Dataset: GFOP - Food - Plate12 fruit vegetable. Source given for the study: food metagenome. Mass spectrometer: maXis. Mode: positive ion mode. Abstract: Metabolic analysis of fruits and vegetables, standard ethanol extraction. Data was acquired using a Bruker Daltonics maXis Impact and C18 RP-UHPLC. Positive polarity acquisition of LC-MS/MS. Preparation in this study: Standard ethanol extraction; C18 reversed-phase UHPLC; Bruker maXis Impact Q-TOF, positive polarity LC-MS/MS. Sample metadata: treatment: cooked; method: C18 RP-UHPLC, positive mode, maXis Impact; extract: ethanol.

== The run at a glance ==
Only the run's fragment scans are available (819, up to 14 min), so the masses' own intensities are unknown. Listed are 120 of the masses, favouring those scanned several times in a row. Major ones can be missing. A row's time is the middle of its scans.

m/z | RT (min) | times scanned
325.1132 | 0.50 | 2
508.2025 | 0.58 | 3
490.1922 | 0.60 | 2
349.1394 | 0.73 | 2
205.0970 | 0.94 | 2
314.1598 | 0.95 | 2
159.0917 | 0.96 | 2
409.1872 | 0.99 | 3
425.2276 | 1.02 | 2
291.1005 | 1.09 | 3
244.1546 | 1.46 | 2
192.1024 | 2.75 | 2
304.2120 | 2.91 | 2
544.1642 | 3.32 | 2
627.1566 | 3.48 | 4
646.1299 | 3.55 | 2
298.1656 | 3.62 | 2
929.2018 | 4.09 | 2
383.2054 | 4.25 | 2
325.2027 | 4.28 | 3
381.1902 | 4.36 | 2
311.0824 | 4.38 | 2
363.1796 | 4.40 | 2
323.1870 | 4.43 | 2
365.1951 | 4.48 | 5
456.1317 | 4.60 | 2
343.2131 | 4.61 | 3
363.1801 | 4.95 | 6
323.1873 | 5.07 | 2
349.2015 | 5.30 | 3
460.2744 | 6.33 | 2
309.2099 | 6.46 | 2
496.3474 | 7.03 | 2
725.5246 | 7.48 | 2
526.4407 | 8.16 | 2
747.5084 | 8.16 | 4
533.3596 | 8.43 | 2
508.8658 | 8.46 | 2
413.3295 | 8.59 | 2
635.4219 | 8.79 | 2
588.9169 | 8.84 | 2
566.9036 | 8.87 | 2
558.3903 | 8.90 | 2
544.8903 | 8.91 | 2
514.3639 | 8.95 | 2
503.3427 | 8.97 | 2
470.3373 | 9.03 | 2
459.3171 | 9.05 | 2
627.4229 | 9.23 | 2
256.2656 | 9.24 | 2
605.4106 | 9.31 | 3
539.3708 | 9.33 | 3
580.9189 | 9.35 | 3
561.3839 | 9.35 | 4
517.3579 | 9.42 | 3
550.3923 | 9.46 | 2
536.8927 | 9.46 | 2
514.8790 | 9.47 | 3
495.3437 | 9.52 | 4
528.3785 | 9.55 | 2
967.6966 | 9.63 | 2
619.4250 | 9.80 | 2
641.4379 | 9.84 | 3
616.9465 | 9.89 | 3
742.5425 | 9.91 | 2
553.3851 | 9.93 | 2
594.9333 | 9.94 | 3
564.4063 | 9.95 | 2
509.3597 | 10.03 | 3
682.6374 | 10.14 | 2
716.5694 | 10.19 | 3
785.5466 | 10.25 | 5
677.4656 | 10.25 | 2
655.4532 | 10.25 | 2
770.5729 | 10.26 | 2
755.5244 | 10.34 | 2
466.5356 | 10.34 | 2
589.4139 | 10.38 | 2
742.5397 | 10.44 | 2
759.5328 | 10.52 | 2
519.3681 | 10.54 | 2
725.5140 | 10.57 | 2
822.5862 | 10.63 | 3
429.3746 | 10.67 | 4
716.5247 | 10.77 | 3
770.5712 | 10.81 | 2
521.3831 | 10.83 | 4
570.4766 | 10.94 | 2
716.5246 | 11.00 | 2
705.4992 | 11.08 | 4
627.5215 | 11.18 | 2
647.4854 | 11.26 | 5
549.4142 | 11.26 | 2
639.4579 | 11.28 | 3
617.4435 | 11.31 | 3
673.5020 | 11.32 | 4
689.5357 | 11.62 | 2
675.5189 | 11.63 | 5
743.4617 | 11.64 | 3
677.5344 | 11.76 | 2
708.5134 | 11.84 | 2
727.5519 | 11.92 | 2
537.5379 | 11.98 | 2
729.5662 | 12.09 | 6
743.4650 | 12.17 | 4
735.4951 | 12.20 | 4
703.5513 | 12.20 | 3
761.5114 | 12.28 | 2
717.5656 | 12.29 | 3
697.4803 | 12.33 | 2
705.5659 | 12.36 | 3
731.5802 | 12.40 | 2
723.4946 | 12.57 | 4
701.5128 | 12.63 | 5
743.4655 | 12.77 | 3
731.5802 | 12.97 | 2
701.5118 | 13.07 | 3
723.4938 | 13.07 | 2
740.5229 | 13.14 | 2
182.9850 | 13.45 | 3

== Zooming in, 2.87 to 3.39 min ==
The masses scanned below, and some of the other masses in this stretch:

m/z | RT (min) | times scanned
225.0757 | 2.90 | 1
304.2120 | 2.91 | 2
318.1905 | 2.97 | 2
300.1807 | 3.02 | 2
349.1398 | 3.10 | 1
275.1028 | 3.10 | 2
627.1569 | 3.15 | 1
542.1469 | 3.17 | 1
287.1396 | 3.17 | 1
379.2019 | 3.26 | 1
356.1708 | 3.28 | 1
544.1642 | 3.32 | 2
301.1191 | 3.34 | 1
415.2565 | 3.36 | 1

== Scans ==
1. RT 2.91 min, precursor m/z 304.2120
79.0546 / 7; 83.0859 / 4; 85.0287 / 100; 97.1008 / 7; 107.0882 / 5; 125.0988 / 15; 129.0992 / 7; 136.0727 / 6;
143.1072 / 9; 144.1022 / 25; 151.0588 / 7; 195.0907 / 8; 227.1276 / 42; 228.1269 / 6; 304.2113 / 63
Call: Fragments are those of a acylcarnitine. Mass fits CAR 8:0;O, C15H29NO5, as [M+H]+. The places of the oxygens and of any double bond are not determined.
Peak formulas, by exact mass: 79.0546 C6H7+; 83.0859 C6H11+; 85.0287 C4H5O2+; 97.1008 C7H13+; 143.1072 C8H15O2+; 144.1022 C7H14NO2+; 227.1276 C12H19O4+; 304.2113 precursor

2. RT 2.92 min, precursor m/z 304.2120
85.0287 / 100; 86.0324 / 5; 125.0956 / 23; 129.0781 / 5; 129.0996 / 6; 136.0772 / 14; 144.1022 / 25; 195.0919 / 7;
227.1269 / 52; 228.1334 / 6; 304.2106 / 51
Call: Lipid: CAR 8:0;O (C15H29NO5, [M+H]+). The places of the oxygens and of any double bond are not determined.
Peak formulas, by exact mass: 85.0287 C4H5O2+; 125.0956 C8H13O+; 144.1022 C7H14NO2+; 227.1269 C12H19O4+; 304.2106 precursor

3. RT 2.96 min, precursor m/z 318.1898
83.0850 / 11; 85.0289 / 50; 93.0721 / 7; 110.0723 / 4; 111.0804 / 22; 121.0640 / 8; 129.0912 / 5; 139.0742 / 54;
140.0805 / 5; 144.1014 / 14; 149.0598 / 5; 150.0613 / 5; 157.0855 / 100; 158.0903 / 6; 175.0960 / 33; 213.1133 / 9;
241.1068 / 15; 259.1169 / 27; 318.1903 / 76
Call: acylcarnitine; CAR 8:1;O2; C15H27NO6; [M+H]+.
Peak formulas, by exact mass: 83.0850 C6H11+; 85.0289 C4H5O2+; 111.0804 C7H11O+; 121.0640 C8H9O+; 129.0912 C7H13O2+; 144.1014 C7H14NO2+; 149.0598 C9H9O2+; 157.0855 C8H13O3+; 175.0960 C8H15O4+; 213.1133 C11H17O4+; 241.1068 C12H17O5+; 259.1169 C12H19O6+ (C3H9N lost); 318.1903 precursor

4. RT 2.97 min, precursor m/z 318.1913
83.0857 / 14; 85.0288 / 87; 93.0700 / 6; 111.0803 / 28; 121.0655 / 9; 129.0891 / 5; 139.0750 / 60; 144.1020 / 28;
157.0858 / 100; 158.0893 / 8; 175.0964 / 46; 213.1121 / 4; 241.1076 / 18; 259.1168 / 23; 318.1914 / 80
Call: Tentatively the lipid CAR 8:1;O2 (C15H27NO6, [M+H]+).
Peak formulas, by exact mass: 83.0857 C6H11+; 85.0288 C4H5O2+; 93.0700 C7H9+; 111.0803 C7H11O+; 121.0655 C8H9O+; 139.0750 C8H11O2+; 144.1020 C7H14NO2+; 157.0858 C8H13O3+; 175.0964 C8H15O4+; 213.1121 C11H17O4+; 241.1076 C12H17O5+; 259.1168 C12H19O6+ (C3H9N lost); 318.1914 precursor

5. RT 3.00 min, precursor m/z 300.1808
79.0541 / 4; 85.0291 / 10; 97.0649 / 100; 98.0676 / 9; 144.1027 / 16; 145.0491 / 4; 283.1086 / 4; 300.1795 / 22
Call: The ion is C15H26NO5+.
Peak formulas, by exact mass: 79.0541 C6H7+; 85.0291 C4H5O2+; 97.0649 C6H9O+; 144.1027 C7H14NO2+; 145.0491 C6H9O4+; 300.1795 precursor

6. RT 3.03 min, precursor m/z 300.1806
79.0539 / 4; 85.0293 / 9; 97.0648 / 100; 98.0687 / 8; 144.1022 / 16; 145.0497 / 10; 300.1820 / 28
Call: The ion is C15H26NO5+.
Peak formulas, by exact mass: 79.0539 C6H7+; 85.0293 C4H5O2+; 97.0648 C6H9O+; 144.1022 C7H14NO2+; 145.0497 C6H9O4+; 300.1820 precursor

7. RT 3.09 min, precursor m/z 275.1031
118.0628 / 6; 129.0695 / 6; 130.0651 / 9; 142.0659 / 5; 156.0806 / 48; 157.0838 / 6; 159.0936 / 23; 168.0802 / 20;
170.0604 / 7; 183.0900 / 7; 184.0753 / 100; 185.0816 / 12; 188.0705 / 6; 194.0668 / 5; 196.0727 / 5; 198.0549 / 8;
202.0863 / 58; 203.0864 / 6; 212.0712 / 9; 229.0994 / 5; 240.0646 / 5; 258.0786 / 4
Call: Best formula C14H14N2O4 as [M+H]+; not identified further.
Peak formulas, by exact mass: 129.0695 C10H9+; 130.0651 C9H8N+; 142.0659 C10H8N+; 156.0806 C11H10N+; 168.0802 C12H10N+; 170.0604 C11H8NO+; 184.0753 C12H10NO+ (C2H5NO3 lost); 188.0705 C11H10NO2+ (C3H5NO2 lost); 198.0549 C12H8NO2+ (C2H7NO2 lost); 202.0863 C12H12NO2+ (C2H3NO2 lost); 212.0712 C13H10NO2+ (CH5NO2 lost); 240.0646 C14H10NO3+ (H2O + NH3 lost)

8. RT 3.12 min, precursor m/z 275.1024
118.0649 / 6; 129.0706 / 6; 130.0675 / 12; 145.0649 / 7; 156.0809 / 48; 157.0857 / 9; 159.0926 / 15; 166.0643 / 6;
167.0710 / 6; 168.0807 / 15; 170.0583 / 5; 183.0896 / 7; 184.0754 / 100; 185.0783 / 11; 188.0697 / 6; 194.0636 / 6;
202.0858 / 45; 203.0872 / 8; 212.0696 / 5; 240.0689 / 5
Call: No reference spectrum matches. Tentative formulas, best first: C14H15N2O4+, score 0.69. The first would be C14H14N2O4 as [M+H]+. If C14H15N2O4+: assigned ions: 212.0696 C13H10NO2+, 202.0858 C12H12NO2+, 188.0697 C11H10NO2+, 184.0754 C12H10NO+, 168.0807 C12H10N+, 167.0710 C9H11O3+, 166.0643 C12H8N+, 159.0926 C10H11N2+, 156.0809 C11H10N+, 145.0649 C10H9O+, 129.0706 C10H9+, 118.0649 C8H8N+.

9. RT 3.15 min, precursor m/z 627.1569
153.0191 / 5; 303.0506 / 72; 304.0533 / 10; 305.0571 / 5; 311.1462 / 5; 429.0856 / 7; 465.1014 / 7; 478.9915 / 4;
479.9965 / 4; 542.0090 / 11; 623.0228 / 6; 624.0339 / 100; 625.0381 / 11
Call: The ion is C27H31O17+. Much of the strong signal is not assigned to this ion.

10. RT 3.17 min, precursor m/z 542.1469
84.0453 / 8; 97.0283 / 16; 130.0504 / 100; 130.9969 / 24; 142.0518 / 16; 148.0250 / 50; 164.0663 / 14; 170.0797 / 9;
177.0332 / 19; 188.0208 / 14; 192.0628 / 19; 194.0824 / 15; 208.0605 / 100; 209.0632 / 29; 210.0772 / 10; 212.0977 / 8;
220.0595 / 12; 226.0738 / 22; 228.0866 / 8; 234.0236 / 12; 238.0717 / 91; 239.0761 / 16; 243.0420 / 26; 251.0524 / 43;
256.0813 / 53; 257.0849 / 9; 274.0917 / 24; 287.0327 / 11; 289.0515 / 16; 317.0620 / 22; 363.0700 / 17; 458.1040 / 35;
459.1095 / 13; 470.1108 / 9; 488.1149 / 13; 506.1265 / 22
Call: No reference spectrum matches. Tentative formulas, best first: C27H28NO9S+, score 0.31. Precursor loses 2 H2O to 506.1265, 3 H2O to 488.1149. By mass alone: 130.0504 C5H8NO3+, 84.0453 C4H6NO+.

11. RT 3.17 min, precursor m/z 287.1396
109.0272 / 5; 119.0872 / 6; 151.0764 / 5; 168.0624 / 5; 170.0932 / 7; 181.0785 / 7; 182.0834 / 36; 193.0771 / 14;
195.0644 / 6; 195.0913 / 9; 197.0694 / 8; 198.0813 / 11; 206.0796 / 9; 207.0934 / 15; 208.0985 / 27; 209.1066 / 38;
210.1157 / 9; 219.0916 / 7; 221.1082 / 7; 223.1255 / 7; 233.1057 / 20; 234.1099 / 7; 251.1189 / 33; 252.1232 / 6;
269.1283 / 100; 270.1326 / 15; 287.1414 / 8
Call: Ion C16H19N2O3+, likely [M+H]+ of C16H18N2O3; structure open.
Candidates for C16H18N2O3 [M+H]+, with the chance of each: 5-(9H-pyrido[3,4-b]indol-1-yl)pentane-1,2,5-triol, OCC(O)CCC(O)c1nccc2c1[nH]c1ccccc12 (in silico) 0.07; CC(C(O)CO)C(O)c1nccc2c1[nH]c1ccccc12 (in silico) 0.05; OCC(O)C(O)CCc1nccc2c1[nH]c1ccccc12 (in silico) 0.03; something else 0.85
Peak formulas, by exact mass: 151.0764 C9H11O2+; 182.0834 C12H10N2+•; 193.0771 C13H9N2+; 195.0913 C13H11N2+ (C3H8O3 lost); 208.0985 C14H12N2+•; 209.1066 C14H13N2+ (C2H6O3 lost); 219.0916 C15H11N2+; 221.1082 C15H13N2+; 233.1057 C16H13N2+ (3 H2O lost); 251.1189 C16H15N2O+ (2 H2O lost); 269.1283 C16H17N2O2+ (H2O lost); 287.1414 precursor

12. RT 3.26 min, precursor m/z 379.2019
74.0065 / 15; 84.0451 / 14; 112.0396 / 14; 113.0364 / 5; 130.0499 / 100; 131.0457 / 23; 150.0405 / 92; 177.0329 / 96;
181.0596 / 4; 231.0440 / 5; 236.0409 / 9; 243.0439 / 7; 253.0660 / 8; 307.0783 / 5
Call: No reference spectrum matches. Formula: undetermined. By mass alone: 130.0499 C5H8NO3+, 112.0396 C5H6NO2+, 84.0451 C4H6NO+.

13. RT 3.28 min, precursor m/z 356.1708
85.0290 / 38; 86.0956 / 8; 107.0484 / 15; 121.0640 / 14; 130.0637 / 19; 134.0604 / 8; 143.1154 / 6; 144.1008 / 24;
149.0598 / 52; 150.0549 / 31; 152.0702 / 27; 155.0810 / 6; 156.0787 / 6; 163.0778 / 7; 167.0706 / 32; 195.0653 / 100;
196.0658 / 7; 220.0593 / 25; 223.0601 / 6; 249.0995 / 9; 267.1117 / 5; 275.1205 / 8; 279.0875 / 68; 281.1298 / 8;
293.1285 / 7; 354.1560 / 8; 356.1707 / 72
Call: Ion C17H26NO7+, likely [M+H]+ of C17H25NO7; structure open.
Peak formulas, by exact mass: 85.0290 C4H5O2+; 86.0956 C5H12N+; 107.0484 C7H7O+; 121.0640 C8H9O+; 134.0604 C8H8NO+; 149.0598 C9H9O2+; 150.0549 C8H8NO2+; 152.0702 C8H10NO2+; 167.0706 C9H11O3+; 195.0653 C10H11O4+; 223.0601 C11H11O5+; 279.0875 C14H15O6+; 356.1707 precursor

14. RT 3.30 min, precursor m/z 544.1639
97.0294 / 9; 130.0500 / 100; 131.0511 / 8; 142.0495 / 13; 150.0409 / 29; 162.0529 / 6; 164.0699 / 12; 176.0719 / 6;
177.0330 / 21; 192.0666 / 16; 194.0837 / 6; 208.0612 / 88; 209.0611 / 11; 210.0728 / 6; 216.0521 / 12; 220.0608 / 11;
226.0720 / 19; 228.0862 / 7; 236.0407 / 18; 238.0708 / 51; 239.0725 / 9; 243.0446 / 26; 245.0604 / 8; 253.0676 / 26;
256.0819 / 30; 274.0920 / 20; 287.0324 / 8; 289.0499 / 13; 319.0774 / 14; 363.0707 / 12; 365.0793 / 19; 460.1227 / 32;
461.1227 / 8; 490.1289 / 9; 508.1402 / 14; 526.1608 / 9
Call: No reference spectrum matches. Formula: undetermined. Precursor loses 2 H2O to 508.1402. By mass alone: 142.0495 C6H8NO3+, 130.0500 C5H8NO3+, 97.0294 C5H5O2+.

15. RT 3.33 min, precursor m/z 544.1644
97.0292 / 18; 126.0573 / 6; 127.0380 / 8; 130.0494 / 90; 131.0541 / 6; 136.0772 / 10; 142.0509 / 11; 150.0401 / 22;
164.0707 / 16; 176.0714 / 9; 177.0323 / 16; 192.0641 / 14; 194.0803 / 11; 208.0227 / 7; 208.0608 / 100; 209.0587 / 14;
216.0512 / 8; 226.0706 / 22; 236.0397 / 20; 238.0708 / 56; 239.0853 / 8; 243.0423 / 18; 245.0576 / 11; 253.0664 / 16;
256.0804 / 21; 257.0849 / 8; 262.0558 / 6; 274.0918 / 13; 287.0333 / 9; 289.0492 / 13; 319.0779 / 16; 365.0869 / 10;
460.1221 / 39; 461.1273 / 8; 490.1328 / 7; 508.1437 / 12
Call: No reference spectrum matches. Tentative formulas, best first: C21H31NNaO14+, score 0.36. Precursor loses 2 H2O to 508.1437. By mass alone: 142.0509 C6H8NO3+, 130.0494 C5H8NO3+, 97.0292 C5H5O2+.

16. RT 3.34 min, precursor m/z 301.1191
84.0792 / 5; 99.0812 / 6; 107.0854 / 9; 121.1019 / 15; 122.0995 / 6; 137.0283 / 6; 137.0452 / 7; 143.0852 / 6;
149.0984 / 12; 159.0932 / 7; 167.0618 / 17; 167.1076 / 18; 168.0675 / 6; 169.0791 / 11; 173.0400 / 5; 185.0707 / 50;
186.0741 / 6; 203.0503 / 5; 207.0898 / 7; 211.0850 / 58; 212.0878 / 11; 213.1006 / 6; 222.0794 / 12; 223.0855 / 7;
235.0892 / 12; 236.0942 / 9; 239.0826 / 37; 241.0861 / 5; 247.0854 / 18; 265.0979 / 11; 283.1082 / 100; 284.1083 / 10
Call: Tentatively 3,4,5-trihydroxy-1-(9H-pyrido[3,4-b]indol-1-yl)pentan-1-one, O=C(CC(O)C(O)CO)c1nccc2c1[nH]c1ccccc12 (C16H16N2O4, [M+H]+).
Candidates for C16H16N2O4 [M+H]+, with the chance of each: 3,4,5-trihydroxy-1-(9H-pyrido[3,4-b]indol-1-yl)pentan-1-one, O=C(CC(O)C(O)CO)c1nccc2c1[nH]c1ccccc12 0.50; something else 0.50
Peak formulas, by exact mass: 99.0812 C6H11O+; 107.0854 C8H11+; 121.1019 C9H13+; 143.0852 C11H11+; 185.0707 C11H9N2O+; 211.0850 C10H13NO4+•; 222.0794 C14H10N2O+•; 223.0855 C14H11N2O+ (C2H6O3 lost); 239.0826 C14H11N2O2+ (C2H6O2 lost); 247.0854 C16H11N2O+ (3 H2O lost); 265.0979 C16H13N2O2+ (2 H2O lost); 283.1082 C16H15N2O3+ (H2O lost)

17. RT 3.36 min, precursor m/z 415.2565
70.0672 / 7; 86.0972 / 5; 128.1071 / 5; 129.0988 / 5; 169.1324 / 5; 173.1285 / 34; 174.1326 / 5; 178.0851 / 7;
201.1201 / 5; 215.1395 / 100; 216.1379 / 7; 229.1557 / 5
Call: Ion C19H35N4O6+, likely [M+H]+ of C19H34N4O6; structure open.
Peak formulas, by exact mass: 86.0972 C5H12N+; 128.1071 C7H14NO+; 169.1324 C9H17N2O+; 173.1285 C8H17N2O2+; 215.1395 C10H19N2O3+; 216.1379 C14H18NO+; 229.1557 C11H21N2O3+

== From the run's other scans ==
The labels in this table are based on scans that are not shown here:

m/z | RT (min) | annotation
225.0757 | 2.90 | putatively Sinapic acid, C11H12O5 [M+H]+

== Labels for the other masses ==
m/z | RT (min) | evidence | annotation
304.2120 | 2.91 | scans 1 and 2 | CAR 8:0;O, C15H29NO5 [M+H]+
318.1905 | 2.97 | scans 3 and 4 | CAR 8:1;O2, C15H27NO6 [M+H]+
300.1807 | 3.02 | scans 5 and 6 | C15H26NO5+
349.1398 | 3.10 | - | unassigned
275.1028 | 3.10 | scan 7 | probably C14H14N2O4 [M+H]+
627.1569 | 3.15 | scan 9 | probably C27H31O17+ (the spectrum may be mixed)
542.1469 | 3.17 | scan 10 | unassigned
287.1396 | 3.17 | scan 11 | probably C16H18N2O3 [M+H]+
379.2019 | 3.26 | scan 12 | unassigned
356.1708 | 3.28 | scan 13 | probably C17H25NO7 [M+H]+
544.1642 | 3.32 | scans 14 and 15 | unassigned
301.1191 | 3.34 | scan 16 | tentatively 3,4,5-trihydroxy-1-(9H-pyrido[3,4-b]indol-1-yl)pentan-1-one, C16H16N2O4 [M+H]+
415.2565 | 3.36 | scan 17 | probably C19H34N4O6 [M+H]+